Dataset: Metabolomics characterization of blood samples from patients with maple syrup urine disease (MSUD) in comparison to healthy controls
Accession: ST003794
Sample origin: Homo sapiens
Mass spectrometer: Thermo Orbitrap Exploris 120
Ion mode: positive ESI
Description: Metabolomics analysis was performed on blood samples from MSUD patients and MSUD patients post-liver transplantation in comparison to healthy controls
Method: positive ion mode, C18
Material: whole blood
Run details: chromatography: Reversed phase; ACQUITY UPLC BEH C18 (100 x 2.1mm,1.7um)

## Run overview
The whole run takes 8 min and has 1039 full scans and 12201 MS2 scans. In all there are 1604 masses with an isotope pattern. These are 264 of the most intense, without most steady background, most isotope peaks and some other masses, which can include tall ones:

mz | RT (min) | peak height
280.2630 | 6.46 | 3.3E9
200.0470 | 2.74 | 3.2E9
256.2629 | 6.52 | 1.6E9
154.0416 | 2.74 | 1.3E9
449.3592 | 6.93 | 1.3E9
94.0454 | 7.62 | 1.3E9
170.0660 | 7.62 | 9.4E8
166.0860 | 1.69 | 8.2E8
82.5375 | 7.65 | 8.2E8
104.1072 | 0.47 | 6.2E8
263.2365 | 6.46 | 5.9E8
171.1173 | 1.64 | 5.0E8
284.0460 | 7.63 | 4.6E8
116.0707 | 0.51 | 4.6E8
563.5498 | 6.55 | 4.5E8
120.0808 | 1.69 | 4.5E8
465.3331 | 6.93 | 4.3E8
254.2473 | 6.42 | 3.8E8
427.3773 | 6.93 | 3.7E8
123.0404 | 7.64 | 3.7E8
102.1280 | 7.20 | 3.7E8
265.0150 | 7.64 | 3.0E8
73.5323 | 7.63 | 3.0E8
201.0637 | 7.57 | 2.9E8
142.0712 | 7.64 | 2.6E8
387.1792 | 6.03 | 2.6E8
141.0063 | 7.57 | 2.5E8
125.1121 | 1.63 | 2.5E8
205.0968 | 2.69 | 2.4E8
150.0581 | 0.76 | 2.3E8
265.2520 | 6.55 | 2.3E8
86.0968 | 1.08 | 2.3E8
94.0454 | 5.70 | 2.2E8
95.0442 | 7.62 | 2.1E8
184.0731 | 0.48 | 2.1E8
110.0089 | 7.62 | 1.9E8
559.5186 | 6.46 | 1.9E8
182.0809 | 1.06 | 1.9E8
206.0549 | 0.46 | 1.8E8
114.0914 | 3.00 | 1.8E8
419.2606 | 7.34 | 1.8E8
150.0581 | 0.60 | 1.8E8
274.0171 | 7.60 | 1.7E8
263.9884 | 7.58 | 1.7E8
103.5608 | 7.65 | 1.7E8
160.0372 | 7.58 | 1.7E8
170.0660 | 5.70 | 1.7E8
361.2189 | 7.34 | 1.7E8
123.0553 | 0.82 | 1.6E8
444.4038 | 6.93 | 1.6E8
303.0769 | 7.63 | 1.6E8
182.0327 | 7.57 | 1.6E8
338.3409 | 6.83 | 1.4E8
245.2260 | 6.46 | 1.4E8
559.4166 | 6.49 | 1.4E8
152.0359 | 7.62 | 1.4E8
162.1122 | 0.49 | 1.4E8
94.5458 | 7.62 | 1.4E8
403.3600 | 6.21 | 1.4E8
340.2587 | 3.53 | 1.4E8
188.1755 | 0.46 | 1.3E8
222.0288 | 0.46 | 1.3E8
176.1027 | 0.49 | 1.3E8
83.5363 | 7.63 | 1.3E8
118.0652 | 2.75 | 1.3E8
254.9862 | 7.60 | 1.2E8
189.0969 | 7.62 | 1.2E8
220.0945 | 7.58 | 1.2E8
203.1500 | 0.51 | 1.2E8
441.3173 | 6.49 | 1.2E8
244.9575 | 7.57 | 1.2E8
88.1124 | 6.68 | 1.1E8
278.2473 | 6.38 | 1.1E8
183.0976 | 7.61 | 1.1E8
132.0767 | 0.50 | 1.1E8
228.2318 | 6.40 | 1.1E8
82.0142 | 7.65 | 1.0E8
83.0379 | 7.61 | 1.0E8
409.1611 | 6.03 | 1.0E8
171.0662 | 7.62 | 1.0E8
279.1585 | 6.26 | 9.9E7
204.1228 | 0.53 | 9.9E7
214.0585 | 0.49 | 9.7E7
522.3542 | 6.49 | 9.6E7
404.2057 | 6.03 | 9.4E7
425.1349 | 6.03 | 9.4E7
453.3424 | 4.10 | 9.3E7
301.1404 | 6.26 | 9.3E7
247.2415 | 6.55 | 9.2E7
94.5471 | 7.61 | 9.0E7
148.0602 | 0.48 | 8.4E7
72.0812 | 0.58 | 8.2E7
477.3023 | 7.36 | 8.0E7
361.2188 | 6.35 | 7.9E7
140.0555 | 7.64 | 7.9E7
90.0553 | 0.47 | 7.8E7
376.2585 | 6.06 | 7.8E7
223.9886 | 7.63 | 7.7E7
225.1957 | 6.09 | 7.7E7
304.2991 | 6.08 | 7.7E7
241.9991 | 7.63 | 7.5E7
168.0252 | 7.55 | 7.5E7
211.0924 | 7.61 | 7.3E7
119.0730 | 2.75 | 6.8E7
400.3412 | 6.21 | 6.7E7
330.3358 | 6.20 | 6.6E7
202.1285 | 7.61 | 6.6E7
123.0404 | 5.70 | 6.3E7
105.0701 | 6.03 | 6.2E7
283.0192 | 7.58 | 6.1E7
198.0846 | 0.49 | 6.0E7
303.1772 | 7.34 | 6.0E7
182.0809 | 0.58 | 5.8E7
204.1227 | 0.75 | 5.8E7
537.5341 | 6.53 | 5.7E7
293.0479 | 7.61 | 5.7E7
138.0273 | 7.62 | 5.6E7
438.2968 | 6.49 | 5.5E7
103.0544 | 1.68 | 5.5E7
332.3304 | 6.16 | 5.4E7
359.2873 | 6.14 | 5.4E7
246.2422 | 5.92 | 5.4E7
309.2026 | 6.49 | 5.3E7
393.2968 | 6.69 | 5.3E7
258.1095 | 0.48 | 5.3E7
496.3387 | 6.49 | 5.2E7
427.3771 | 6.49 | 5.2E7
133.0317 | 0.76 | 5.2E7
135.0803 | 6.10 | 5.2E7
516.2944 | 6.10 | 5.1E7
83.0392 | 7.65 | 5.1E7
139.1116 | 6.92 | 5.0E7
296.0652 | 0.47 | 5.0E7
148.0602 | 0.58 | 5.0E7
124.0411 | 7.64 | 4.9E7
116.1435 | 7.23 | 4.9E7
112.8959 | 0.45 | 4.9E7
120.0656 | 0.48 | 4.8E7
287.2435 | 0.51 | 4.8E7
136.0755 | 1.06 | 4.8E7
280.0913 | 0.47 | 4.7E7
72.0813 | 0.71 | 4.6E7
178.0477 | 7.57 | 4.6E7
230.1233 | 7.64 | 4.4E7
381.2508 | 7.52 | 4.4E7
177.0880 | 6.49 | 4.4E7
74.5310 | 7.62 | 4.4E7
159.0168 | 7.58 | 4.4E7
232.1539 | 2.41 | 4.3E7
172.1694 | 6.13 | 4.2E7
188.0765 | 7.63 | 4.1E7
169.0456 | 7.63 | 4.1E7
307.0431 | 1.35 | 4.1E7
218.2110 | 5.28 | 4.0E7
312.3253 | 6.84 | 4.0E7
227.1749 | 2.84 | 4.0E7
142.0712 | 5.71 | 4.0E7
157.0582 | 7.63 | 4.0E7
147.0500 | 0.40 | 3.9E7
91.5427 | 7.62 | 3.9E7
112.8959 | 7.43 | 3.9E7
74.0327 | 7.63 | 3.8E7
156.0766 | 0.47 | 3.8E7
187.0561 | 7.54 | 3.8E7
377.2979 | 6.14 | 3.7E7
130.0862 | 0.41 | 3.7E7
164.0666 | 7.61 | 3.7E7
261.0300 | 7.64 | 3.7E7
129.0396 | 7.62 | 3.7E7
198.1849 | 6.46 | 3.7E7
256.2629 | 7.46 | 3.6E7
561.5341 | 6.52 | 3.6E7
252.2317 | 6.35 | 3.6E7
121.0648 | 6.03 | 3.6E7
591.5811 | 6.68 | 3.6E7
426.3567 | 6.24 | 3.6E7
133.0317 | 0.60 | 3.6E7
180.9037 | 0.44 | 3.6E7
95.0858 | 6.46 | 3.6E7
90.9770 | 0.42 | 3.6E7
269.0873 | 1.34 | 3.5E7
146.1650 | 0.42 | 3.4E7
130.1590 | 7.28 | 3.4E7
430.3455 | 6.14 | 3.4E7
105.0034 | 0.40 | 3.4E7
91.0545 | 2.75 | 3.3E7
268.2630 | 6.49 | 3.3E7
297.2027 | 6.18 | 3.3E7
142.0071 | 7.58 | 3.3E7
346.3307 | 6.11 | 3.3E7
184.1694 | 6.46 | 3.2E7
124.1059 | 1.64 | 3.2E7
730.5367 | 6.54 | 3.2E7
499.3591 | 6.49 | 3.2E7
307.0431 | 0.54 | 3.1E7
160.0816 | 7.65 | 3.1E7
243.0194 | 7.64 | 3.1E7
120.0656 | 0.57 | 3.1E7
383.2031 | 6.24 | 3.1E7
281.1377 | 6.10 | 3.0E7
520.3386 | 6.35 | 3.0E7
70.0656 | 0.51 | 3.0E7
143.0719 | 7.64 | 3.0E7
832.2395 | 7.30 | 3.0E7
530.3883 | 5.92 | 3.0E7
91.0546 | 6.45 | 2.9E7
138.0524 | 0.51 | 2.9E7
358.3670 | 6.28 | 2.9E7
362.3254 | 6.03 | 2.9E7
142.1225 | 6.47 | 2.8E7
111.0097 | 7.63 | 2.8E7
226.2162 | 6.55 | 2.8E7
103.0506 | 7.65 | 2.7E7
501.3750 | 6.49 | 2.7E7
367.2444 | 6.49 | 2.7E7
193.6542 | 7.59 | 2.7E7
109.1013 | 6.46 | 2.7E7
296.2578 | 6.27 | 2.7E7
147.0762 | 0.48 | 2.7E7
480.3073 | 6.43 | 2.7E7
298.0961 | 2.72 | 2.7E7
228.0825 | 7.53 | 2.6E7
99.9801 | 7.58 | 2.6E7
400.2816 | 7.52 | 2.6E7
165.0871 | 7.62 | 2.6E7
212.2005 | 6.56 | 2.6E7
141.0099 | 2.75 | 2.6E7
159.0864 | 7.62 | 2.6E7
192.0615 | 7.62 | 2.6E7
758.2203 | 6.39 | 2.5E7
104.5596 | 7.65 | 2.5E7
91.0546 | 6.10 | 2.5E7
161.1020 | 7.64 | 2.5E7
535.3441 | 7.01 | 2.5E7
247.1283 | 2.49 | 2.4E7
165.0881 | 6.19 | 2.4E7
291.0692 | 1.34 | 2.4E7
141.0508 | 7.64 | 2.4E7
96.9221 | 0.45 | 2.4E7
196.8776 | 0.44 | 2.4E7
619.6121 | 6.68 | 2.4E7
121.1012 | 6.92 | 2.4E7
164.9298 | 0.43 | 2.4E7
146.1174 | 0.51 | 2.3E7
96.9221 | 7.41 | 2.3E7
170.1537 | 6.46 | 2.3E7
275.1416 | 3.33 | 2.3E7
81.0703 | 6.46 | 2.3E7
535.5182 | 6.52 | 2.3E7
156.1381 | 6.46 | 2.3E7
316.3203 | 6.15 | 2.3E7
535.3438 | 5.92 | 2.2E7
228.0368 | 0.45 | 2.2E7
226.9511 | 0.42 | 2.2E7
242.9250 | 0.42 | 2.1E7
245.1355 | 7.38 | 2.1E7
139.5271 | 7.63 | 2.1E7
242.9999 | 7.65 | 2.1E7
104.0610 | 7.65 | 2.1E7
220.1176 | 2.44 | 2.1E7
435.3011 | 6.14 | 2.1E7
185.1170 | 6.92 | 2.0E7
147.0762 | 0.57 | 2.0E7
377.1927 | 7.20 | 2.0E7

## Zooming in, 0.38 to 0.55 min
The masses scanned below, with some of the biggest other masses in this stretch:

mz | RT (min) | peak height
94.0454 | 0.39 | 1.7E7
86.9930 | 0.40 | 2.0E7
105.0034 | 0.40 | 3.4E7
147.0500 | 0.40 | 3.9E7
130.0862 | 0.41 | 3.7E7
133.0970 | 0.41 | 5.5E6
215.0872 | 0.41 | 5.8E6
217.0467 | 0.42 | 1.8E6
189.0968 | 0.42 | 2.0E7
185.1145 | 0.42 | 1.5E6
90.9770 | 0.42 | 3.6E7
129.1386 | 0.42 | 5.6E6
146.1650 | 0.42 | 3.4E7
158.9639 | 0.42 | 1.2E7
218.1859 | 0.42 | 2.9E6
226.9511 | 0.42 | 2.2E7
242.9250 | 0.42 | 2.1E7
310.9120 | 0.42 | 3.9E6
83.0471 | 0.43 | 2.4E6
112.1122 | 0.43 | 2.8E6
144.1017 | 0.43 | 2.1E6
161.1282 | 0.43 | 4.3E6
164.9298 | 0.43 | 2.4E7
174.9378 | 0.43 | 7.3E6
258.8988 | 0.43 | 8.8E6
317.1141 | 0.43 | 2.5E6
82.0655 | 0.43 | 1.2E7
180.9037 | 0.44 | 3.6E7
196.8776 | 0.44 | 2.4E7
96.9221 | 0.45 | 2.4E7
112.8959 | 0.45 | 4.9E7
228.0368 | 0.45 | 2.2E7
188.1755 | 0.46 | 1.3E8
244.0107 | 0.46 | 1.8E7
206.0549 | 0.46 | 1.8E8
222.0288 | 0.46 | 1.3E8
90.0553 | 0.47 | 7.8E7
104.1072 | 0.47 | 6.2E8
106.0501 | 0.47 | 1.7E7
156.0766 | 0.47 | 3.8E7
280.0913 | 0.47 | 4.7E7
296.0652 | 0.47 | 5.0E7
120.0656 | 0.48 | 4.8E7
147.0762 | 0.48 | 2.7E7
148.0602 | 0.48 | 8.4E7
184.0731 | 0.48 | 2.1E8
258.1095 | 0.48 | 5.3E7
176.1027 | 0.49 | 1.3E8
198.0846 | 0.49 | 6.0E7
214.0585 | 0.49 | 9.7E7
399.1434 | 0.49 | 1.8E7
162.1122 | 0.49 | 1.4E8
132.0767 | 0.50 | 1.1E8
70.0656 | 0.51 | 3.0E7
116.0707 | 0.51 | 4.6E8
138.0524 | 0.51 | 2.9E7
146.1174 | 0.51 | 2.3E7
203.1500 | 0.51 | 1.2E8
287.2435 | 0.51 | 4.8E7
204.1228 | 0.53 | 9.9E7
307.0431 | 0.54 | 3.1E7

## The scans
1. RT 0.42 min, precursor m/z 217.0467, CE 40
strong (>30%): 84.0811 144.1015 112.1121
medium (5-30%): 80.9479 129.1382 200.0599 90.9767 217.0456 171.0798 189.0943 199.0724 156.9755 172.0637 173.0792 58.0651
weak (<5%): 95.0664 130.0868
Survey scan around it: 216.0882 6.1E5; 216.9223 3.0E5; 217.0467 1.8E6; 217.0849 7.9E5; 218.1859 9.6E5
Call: Low-mass fragments fit 58.0651 C3H8N+.

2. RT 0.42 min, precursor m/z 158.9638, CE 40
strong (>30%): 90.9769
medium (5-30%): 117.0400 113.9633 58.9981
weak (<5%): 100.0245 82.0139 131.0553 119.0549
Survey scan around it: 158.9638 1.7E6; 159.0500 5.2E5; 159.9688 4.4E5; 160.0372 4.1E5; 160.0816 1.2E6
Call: Reads as salt cluster ion. This scan alone may not settle the call. Estimated probability 0.78.

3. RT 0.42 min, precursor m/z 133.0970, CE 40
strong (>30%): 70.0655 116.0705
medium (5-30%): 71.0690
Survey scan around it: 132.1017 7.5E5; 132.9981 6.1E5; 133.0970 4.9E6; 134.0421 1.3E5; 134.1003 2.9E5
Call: [M+H]+ of C5H12N2O2; best candidate, uncertain: Ornithine, NCCCC(N)C(=O)O. Estimated probability 0.67. Class: Carboxylic acids and derivatives.
Assigned peaks: 116.0705: C5H10NO2+ loss of NH3 | 70.0655: C4H8N+ loss of CH5NO2
Structure candidates for C5H12N2O2 [M+H]+, most likely first: Ornithine, NCCCC(N)C(=O)O 67% | not listed 33%

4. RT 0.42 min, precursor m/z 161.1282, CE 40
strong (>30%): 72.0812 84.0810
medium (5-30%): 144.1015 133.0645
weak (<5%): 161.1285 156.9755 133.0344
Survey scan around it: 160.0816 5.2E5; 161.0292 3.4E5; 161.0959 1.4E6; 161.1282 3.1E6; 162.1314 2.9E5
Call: Ion formula C7H17N2O2+; adduct and structure open. Estimated probability 1.00. Class: Carboxylic acids and derivatives.
Assigned peaks: 161.1285: C7H17N2O2+ precursor | 144.1015: C7H14NO2+ loss of NH3 | 84.0810: C5H10N+ loss of C2H7NO2 | 72.0812: C4H10N+ loss of C3H7NO2

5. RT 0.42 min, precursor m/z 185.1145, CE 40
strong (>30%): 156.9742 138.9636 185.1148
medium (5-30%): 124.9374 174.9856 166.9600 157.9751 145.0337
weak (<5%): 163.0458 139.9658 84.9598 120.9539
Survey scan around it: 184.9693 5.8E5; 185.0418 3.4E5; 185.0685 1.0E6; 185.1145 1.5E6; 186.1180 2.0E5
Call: Reads as inorganic or metal-containing ion. Estimated probability 0.80. The spectrum may be mixed.

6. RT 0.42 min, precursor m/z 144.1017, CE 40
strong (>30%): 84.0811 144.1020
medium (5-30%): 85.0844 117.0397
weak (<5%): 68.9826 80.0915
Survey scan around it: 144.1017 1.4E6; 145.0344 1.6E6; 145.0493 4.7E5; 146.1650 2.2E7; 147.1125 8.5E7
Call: Ion formula C7H14NO2+; adduct and structure open. Estimated probability 0.98.
Assigned peaks: 144.1020: C7H14NO2+ precursor | 84.0811: C5H10N+ loss of C2H4O2

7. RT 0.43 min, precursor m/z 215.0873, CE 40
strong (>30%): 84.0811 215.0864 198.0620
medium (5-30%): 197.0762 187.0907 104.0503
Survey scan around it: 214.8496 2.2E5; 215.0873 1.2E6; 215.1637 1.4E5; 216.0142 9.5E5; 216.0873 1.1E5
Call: Neutral losses: NH3 to 198.0620, H2O to 197.0762.

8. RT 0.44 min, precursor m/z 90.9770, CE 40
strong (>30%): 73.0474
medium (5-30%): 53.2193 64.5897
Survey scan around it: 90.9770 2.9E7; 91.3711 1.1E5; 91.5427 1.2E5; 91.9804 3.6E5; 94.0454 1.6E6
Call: Reads as salt cluster ion. This scan alone may not settle the call. Estimated probability 0.93.

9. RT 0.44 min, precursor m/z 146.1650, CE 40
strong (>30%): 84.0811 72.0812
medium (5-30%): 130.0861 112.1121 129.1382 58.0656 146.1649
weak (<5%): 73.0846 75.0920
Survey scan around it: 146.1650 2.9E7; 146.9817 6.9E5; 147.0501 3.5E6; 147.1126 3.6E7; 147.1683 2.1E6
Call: Putatively spermidine (C7H19N3, [M+H]+): NCCCCNCCCN. Compound class: Organic nitrogen compounds > Organonitrogen compounds.
Assigned peaks: 146.1649: C7H20N3+ precursor | 129.1382: C7H17N2+ loss of NH3 | 75.0920: C3H11N2+ loss of C4H9N | 72.0812: C4H10N+ (piece *CCCCN) | 58.0656: C3H8N+ loss of C4H12N2

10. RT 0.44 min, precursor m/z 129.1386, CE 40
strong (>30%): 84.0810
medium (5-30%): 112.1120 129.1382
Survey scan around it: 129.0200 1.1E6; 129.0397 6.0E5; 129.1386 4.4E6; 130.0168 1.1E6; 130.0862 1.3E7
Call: Comes out with scan 9, and the two masses fit one molecule, C7H19N3, as [M+H]+ there and [M+H-NH3]+ here. The ion is then C7H17N2+.
Assigned peaks: 129.1382: C7H17N2+ precursor | 112.1120: C7H14N+ loss of NH3 | 84.0810: C5H10N+ loss of C2H7N

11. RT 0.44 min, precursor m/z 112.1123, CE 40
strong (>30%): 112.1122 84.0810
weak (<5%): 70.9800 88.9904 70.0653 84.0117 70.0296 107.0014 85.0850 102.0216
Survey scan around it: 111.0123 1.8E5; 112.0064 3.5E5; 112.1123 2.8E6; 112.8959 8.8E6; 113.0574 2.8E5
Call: Ion formula C7H14N+; adduct and structure open. May be an in-source fragment. Estimated probability 1.00.
Assigned peaks: 112.1122: C7H14N+ precursor | 84.0810: C5H10N+ loss of C2H4 | 70.0653: C4H8N+ loss of C3H6

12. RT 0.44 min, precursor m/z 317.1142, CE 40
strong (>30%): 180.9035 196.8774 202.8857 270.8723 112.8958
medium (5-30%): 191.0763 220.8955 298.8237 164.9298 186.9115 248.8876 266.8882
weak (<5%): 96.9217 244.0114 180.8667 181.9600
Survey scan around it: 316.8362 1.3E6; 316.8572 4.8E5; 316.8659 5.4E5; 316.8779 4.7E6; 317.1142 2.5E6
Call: Ion formula C16H22KO4+; adduct and structure open. Another ion of the same compound would help confirm this. Some main peaks are unassigned, so the spectrum may be mixed. The spectrum may be mixed.

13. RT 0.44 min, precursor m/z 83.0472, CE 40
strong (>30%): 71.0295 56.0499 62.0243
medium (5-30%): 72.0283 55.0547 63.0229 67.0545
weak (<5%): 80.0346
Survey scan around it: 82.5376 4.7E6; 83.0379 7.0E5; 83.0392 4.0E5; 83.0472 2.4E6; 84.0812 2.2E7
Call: Unknown. The spectrum may be mixed.

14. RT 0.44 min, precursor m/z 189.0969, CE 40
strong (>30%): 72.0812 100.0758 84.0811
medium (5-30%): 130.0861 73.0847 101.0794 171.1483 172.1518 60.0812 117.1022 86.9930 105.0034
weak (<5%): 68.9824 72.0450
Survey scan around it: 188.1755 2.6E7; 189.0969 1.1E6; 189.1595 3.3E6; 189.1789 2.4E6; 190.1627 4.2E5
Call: Low-mass fragments fit 117.1022 C5H13N2O+, 60.0812 C3H10N+. The spectrum may be mixed.

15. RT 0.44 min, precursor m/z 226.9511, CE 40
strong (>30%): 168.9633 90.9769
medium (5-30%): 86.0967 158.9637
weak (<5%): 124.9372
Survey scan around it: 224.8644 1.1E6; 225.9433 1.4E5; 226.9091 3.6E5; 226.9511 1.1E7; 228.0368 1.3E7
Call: Reads as salt cluster ion. Estimated probability 0.80.

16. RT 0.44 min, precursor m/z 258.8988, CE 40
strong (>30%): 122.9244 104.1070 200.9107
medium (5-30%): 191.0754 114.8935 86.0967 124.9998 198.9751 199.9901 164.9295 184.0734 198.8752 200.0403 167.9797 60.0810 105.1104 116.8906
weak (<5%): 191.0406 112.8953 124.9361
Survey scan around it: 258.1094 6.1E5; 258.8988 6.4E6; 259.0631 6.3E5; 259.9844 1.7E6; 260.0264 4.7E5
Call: Unknown.

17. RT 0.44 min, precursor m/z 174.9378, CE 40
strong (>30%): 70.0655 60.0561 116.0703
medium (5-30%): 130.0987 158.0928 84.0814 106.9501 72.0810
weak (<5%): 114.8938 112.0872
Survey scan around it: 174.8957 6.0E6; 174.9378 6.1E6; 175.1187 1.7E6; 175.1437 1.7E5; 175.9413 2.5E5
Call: No confident match or formula. The spectrum may be mixed.

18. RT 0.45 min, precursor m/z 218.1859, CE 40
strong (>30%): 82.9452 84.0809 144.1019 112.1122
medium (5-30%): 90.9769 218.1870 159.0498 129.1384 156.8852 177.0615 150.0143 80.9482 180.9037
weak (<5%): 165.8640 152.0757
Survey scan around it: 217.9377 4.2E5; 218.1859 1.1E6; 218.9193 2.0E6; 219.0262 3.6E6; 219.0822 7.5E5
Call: Best ion formula, uncertain: C10H24N3O2+. This scan alone may not settle the call. The spectrum may be mixed.

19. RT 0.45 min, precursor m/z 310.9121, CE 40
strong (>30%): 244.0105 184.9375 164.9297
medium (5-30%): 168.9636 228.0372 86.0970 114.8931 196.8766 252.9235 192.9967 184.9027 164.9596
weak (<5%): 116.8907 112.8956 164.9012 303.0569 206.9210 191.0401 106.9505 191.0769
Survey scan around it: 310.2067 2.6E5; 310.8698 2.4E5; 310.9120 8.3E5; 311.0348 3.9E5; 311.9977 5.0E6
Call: Reads as inorganic or metal-containing ion. Estimated probability 0.80. The spectrum may be mixed.

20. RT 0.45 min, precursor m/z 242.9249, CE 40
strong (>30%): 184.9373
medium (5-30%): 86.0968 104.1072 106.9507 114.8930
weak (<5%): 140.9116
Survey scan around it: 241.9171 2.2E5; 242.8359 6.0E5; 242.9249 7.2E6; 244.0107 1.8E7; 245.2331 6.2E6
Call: Reads as inorganic or metal-containing ion. Estimated probability 0.80.

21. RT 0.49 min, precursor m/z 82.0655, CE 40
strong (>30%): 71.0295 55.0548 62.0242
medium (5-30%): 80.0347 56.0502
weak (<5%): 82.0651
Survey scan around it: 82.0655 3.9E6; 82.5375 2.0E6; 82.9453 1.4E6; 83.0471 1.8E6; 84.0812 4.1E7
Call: Neutral losses: HCN to 55.0548. Low-mass fragments fit 55.0548 C4H7+.

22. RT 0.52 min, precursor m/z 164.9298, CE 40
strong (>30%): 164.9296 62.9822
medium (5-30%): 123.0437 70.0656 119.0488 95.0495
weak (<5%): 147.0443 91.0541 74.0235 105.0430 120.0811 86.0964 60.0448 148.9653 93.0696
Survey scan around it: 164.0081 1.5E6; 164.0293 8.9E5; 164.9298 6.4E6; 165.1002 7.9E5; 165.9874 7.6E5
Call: No confident match or formula.

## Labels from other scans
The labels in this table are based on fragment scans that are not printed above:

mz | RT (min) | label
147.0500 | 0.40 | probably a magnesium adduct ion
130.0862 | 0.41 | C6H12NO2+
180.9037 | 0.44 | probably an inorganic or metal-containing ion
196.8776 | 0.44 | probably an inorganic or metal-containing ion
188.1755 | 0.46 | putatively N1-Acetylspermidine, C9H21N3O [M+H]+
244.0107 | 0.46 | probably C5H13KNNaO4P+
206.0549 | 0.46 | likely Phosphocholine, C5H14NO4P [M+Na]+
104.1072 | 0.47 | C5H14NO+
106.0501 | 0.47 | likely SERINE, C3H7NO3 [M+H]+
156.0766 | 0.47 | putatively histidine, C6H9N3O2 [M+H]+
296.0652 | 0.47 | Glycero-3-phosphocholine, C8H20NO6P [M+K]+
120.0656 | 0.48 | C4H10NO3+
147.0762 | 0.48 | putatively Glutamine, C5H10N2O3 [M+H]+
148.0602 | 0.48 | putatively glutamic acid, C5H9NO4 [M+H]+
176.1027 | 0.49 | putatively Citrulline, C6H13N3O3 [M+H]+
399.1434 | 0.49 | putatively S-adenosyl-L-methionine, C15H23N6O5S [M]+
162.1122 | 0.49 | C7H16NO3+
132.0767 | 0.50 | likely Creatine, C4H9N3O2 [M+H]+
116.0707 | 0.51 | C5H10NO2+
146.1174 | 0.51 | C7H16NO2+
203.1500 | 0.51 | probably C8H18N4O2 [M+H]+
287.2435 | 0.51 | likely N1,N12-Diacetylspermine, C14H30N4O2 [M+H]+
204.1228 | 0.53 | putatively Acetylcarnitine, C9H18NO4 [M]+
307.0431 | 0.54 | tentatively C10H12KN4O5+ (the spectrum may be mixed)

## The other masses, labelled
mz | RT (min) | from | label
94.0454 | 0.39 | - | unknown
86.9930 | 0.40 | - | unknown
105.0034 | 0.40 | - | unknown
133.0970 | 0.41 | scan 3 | tentatively Ornithine, C5H12N2O2 [M+H]+
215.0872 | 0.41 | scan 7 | unknown
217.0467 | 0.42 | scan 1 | unknown
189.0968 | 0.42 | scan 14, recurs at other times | unknown (perhaps background, or a peak's tail)
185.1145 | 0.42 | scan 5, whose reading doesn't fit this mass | unknown
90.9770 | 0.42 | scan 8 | probably a salt cluster ion
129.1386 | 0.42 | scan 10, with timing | probably [M+H-NH3]+ of the molecule that gives 146.1650 (putatively spermidine)
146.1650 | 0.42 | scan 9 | putatively spermidine, C7H19N3 [M+H]+
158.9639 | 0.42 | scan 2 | probably a salt cluster ion
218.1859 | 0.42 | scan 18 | tentatively C10H24N3O2+ (the spectrum may be mixed)
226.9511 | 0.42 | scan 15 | probably a salt cluster ion
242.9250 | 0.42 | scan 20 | probably an inorganic or metal-containing ion
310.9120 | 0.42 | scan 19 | probably an inorganic or metal-containing ion
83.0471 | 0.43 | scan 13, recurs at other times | unknown (perhaps background, or a peak's tail)
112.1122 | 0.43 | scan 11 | C7H14N+
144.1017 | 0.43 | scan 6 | C7H14NO2+
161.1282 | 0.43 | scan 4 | C7H17N2O2+
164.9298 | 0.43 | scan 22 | unknown
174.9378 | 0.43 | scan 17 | unknown
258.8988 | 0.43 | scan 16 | unknown
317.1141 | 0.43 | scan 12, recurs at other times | probably C16H22KO4+ (the spectrum may be mixed) (perhaps background, or a peak's tail)
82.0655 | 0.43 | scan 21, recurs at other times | unknown (perhaps background, or a peak's tail)
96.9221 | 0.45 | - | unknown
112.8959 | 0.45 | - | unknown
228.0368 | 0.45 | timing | probably [M+2Na-H]+ of the molecule that gives 206.0549 (likely Phosphocholine)
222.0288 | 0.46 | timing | probably [M+K]+ of the molecule that gives 206.0549 (likely Phosphocholine)
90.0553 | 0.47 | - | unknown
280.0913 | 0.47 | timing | probably [M+Na]+ of the molecule that gives 296.0652 (Glycero-3-phosphocholine)
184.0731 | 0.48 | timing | probably [M+H]+ of the molecule that gives 206.0549 (likely Phosphocholine)
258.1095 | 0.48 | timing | probably [M+H]+ of the molecule that gives 296.0652 (Glycero-3-phosphocholine)
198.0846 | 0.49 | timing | probably [M+Na]+ of the molecule that gives 176.1027 (putatively Citrulline)
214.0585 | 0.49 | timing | probably [M+K]+ of the molecule that gives 176.1027 (putatively Citrulline)
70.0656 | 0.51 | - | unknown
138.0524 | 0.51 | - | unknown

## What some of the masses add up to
- At 0.42 min, 2 masses probably come from one molecule, putatively spermidine (C7H19N3): 146.1650 [M+H]+ and 129.1386 [M+H-NH3]+.
- At 0.46 min, 4 masses probably come from one molecule, likely Phosphocholine (C5H14NO4P): 206.0549 [M+Na]+, 184.0731 [M+H]+, 222.0288 [M+K]+ and 228.0368 [M+2Na-H]+.
- At 0.47 min, 3 masses probably come from one molecule, Glycero-3-phosphocholine (C8H20NO6P): 296.0652 [M+K]+, 258.1095 [M+H]+ and 280.0913 [M+Na]+.
- At 0.49 min, 3 masses probably come from one molecule, putatively Citrulline (C6H13N3O3): 176.1027 [M+H]+, 198.0846 [M+Na]+ and 214.0585 [M+K]+.